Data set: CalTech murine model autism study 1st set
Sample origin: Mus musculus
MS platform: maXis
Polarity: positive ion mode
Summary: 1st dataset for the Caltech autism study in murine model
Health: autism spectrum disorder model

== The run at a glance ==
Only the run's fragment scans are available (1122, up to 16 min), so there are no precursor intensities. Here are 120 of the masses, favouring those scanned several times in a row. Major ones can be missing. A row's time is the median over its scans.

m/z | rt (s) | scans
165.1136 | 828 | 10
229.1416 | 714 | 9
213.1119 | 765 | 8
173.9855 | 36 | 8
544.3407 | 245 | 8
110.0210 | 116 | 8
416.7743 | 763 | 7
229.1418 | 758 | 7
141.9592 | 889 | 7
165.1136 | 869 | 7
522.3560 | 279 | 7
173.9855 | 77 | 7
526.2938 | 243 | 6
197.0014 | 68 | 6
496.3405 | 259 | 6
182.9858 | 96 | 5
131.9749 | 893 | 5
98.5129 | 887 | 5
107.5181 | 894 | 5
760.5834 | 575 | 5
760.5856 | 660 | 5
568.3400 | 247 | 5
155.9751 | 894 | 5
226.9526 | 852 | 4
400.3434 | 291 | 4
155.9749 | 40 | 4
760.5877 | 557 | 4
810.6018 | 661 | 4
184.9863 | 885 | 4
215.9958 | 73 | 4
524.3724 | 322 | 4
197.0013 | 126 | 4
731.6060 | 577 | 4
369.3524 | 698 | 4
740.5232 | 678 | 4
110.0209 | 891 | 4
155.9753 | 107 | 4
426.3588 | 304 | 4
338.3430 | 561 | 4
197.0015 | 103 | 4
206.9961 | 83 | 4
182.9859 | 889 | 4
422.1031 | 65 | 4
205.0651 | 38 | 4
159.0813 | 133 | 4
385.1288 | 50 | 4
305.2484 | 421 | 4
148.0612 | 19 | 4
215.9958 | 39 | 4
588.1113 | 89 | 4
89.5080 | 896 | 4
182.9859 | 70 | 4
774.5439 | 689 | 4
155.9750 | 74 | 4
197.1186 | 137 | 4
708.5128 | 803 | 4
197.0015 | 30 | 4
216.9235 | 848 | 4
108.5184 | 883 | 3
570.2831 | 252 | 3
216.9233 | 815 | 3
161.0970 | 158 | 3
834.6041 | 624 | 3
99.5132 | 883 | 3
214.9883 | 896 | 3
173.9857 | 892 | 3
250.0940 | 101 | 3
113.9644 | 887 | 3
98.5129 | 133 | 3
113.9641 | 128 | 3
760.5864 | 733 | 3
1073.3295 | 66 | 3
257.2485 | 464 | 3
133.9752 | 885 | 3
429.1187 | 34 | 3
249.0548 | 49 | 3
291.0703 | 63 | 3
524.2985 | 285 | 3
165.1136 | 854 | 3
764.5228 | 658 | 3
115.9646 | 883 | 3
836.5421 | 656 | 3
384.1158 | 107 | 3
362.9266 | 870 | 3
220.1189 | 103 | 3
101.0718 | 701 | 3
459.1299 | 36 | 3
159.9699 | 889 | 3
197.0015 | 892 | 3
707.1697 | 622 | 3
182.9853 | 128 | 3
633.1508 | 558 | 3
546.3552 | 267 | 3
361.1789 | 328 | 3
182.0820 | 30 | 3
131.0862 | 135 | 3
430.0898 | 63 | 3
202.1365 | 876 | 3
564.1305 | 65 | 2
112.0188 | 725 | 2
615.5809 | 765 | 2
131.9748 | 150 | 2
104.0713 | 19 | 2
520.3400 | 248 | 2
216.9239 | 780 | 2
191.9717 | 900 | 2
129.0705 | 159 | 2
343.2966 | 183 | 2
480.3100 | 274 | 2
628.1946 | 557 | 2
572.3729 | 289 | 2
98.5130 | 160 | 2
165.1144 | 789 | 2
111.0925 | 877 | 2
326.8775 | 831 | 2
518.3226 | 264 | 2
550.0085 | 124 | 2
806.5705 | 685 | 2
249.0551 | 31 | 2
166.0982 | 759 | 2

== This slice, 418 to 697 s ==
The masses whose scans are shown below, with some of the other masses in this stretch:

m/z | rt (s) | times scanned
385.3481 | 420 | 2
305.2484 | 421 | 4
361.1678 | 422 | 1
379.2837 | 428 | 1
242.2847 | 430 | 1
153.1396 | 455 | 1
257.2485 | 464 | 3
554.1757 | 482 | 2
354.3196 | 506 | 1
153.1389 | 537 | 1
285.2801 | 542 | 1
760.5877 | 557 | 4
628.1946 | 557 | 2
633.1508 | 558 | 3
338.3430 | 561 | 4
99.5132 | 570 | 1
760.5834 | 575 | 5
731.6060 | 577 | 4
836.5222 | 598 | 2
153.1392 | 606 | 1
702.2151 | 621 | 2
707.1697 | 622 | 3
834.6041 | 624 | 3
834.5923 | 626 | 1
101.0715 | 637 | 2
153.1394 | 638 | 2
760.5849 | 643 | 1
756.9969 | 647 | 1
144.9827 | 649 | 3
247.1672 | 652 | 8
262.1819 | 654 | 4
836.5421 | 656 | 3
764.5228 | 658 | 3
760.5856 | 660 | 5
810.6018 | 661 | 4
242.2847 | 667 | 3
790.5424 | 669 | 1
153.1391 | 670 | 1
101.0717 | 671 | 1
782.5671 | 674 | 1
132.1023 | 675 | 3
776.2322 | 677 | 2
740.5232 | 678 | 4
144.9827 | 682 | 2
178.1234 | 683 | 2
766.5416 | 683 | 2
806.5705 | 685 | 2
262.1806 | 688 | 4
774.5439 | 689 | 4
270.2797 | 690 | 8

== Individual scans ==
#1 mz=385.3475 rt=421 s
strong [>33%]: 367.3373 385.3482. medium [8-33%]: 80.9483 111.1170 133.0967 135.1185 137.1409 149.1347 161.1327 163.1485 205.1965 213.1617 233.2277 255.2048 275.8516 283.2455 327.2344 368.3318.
Ion formula C27H45O+; adduct and structure open.

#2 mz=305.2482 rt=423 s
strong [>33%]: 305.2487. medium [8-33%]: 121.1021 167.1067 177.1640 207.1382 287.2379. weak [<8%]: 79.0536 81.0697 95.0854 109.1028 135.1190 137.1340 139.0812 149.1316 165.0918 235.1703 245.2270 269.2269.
Ion formula C20H33O2+; adduct and structure open. Estimated probability 1.00.
Annotated peaks: 79.0536 = C6H7+ | 81.0697 = C6H9+ | 95.0854 = C7H11+ | 149.1316 = C11H17+ | 167.1067 = C10H15O2+ | 177.1640 = C13H21+ | 207.1382 = C13H19O2+ | 245.2270 = C18H29+ | 269.2269 = C20H29+ | 287.2379 = C20H31O+ | 305.2487 = C20H33O2+ (precursor)

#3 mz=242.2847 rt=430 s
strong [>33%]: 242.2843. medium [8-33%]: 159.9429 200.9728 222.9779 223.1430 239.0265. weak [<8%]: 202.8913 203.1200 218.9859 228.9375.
Best ion formula, uncertain: C16H36N+.

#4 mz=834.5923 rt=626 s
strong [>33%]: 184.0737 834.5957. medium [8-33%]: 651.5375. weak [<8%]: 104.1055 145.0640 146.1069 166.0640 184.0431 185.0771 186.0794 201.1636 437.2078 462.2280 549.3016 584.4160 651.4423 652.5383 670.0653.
Best ion formula, uncertain: C46H86NNaO8P+. This ion alone may not settle the call. Estimated probability 0.62.
Annotated peaks: 104.1055 = C5H14NO+ | 145.0640 = C10H9O+ | 166.0640 = C12H8N+ | 201.1636 = C15H21+ | 834.5957 = C46H86NNaO8P+ (precursor)

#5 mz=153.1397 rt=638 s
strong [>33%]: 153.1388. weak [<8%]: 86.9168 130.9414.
Best ion formula, uncertain: C9H17N2+. This scan alone may not settle the call.

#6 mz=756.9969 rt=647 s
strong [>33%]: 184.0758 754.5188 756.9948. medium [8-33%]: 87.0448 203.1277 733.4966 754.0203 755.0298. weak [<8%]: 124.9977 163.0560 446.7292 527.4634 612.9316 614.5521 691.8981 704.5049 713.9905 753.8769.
Mass differences fit HNCO to 713.9905. By mass alone: 87.0448 C4H7O2+. No formula scored well. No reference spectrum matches.

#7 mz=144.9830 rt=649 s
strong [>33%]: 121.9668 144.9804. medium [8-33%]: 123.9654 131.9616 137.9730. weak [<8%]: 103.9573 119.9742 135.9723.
Best ion formula, uncertain: C5H2N2NaS+. This scan alone may not settle the call. Much of the strong signal is not assigned to this ion.

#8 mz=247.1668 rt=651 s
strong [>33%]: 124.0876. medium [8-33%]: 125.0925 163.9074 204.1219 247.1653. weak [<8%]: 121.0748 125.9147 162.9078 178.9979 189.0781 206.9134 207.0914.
Best ion formula, uncertain: C12H19N6+. This scan alone may not settle the call. Estimated probability 0.86.
Annotated peaks: 121.0748 = C7H9N2+ | 124.0876 = C6H10N3+ | 247.1653 = C12H19N6+ (precursor)

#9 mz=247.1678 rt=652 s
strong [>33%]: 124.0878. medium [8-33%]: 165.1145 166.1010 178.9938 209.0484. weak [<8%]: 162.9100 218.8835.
Best ion formula, uncertain: C12H19N6+. This scan alone may not settle the call.

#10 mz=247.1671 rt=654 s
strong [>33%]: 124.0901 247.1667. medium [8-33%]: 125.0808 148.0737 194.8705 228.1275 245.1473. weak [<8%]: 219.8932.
Best ion formula, uncertain: C12H19N6+. This scan alone may not settle the call. Much of the strong signal is not assigned to this ion.

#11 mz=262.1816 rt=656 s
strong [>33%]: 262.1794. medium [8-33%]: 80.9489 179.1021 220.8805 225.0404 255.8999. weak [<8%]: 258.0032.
Best ion formula, uncertain: C16H24NO2+. This scan alone may not settle the call.

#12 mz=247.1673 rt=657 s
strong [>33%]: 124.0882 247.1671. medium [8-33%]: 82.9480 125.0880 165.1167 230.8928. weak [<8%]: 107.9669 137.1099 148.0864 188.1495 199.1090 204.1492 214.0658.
Best ion formula, uncertain: C12H19N6+. This scan alone may not settle the call.

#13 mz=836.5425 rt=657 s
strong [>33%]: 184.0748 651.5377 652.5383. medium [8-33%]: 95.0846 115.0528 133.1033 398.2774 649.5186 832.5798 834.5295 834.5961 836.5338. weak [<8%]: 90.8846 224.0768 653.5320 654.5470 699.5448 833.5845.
Best ion formula, uncertain: C46H79NO10P+.

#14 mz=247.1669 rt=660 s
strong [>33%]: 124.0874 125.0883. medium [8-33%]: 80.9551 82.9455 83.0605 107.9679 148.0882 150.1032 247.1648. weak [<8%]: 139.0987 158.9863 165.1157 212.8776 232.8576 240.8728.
Best ion formula, uncertain: C12H19N6+. This scan alone may not settle the call. Estimated probability 0.83.
Annotated peaks: 83.0605 = C4H7N2+ | 124.0874 = C6H10N3+ | 150.1032 = C8H12N3+ | 247.1648 = C12H19N6+ (precursor)

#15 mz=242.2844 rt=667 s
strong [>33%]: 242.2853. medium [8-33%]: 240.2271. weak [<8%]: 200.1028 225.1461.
Ion formula C16H36N+; adduct and structure open.

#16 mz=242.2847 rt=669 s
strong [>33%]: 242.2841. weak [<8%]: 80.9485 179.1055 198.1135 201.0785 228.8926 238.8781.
Best ion formula, uncertain: C16H36N+.

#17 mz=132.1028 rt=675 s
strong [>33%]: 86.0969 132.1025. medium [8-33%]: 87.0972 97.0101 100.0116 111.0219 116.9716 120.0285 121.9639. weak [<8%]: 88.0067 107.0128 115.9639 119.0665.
Best ion formula, uncertain: C6H14NO2+. This scan alone may not settle the call.

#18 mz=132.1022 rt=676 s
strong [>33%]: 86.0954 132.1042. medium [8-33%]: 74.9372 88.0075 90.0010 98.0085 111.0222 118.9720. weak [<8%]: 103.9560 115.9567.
By mass alone: 86.0954 C5H12N+. Often a marker: 86.0954 (leucine or isoleucine immonium); isomers are possible. Formula candidates: C6H14NO2+ 0.10. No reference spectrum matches.

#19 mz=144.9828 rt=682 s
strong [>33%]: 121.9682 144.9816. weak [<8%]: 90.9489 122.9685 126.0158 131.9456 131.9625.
Best ion formula, uncertain: C5H2N2NaS+. This scan alone may not settle the call. Much of the strong signal is not assigned to this ion.

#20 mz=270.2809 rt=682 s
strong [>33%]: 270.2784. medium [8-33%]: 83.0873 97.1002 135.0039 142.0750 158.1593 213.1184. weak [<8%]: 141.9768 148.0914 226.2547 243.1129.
Best ion formula, uncertain: C17H36NO+. This scan alone may not settle the call.

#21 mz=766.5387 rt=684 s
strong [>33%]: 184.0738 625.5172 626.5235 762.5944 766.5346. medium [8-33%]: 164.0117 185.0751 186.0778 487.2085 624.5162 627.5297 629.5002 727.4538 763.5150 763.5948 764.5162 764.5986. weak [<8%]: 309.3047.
Ion formula C43H77NO8P+; adduct and structure open. Estimated probability 0.98. Class: Glycerophospholipids.
Annotated peaks: 625.5172 = C41H69O4+ | 626.5235 = C37H73NO4P+ | 766.5346 = C43H77NO8P+ (precursor)

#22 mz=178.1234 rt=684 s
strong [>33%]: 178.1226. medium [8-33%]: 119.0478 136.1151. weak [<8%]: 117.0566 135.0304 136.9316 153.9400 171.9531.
Ion formula C11H16NO+; adduct and structure open. This scan alone may not settle the call.

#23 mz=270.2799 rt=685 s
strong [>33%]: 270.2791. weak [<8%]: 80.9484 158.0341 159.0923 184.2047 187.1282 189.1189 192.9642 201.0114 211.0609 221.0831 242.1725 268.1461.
Best ion formula, uncertain: C17H36NO+. This scan alone may not settle the call.

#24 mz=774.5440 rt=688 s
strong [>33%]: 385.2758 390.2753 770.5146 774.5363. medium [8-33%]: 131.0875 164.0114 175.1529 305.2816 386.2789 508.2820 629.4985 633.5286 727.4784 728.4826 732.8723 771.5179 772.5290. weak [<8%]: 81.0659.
Best ion formula, uncertain: C45H77NO7P+.

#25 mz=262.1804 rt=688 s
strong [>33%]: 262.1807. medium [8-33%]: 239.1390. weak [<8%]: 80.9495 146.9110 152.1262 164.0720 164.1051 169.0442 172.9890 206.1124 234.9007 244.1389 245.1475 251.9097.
Best ion formula, uncertain: C16H24NO2+. This scan alone may not settle the call.

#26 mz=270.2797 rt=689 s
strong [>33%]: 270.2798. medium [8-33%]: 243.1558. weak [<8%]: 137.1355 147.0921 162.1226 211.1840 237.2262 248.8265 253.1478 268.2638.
Best ion formula, uncertain: C17H36NO+. This scan alone may not settle the call.

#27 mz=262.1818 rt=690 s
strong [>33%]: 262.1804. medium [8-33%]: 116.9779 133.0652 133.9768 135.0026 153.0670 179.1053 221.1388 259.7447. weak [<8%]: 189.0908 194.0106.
Best ion formula, uncertain: C16H24NO2+. This scan alone may not settle the call.

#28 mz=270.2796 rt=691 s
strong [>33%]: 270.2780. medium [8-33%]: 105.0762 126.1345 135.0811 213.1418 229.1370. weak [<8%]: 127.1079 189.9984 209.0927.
Best ion formula, uncertain: C17H36NO+. This scan alone may not settle the call.

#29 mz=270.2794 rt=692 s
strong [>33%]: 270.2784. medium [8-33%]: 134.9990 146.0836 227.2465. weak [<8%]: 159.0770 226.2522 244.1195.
Best ion formula, uncertain: C17H36NO+. This scan alone may not settle the call.

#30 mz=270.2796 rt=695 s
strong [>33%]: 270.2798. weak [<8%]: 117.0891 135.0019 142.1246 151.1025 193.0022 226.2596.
Best ion formula, uncertain: C17H36NO+. This scan alone may not settle the call.

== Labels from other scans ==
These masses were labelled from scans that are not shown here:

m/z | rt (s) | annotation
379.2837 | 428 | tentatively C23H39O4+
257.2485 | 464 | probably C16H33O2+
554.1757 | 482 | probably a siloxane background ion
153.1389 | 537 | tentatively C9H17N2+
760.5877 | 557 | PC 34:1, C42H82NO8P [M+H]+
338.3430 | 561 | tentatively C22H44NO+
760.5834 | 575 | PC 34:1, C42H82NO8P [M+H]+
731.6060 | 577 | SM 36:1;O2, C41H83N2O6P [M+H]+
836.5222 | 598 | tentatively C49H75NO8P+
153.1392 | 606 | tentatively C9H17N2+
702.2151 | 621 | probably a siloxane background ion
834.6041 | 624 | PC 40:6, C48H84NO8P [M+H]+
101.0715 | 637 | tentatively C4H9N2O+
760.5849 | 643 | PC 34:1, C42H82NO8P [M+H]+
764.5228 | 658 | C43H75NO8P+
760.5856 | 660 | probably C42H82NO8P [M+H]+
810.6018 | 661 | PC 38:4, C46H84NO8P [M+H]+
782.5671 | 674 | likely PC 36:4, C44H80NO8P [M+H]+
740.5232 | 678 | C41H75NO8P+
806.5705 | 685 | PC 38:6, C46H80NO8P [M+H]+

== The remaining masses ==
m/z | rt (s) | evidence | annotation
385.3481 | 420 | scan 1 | probably C27H45O+
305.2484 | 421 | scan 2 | C20H33O2+
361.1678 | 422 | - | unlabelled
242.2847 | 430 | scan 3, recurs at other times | tentatively C16H36N+ (perhaps background, or a peak's tail)
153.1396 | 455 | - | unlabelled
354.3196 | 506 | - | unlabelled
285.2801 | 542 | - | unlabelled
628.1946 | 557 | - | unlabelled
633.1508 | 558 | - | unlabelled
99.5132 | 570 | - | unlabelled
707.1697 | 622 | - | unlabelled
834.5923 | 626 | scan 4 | tentatively C46H86NNaO8P+
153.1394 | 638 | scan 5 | tentatively C9H17N2+
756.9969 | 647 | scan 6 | unlabelled
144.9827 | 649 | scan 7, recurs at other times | tentatively C5H2N2NaS+ (the spectrum may be mixed) (perhaps background, or a peak's tail)
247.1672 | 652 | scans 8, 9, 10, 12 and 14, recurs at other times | tentatively C12H19N6+ (perhaps background, or a peak's tail)
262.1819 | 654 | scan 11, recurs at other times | tentatively C16H24NO2+ (perhaps background, or a peak's tail)
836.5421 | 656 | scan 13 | tentatively C46H79NO10P+
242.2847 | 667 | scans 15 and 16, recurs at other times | probably C16H36N+ (perhaps background, or a peak's tail)
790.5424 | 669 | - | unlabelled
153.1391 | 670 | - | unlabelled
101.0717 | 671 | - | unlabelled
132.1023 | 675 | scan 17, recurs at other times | tentatively C6H14NO2+ (perhaps background, or a peak's tail)
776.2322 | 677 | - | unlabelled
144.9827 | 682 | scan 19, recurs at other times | tentatively C5H2N2NaS+ (the spectrum may be mixed) (perhaps background, or a peak's tail)
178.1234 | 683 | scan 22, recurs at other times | probably C11H16NO+ (perhaps background, or a peak's tail)
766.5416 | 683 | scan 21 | C43H77NO8P+
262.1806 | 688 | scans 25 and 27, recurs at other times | tentatively C16H24NO2+ (perhaps background, or a peak's tail)
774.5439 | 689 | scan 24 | tentatively C45H77NO7P+
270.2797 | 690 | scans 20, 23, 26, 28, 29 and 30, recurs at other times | tentatively C17H36NO+ (perhaps background, or a peak's tail)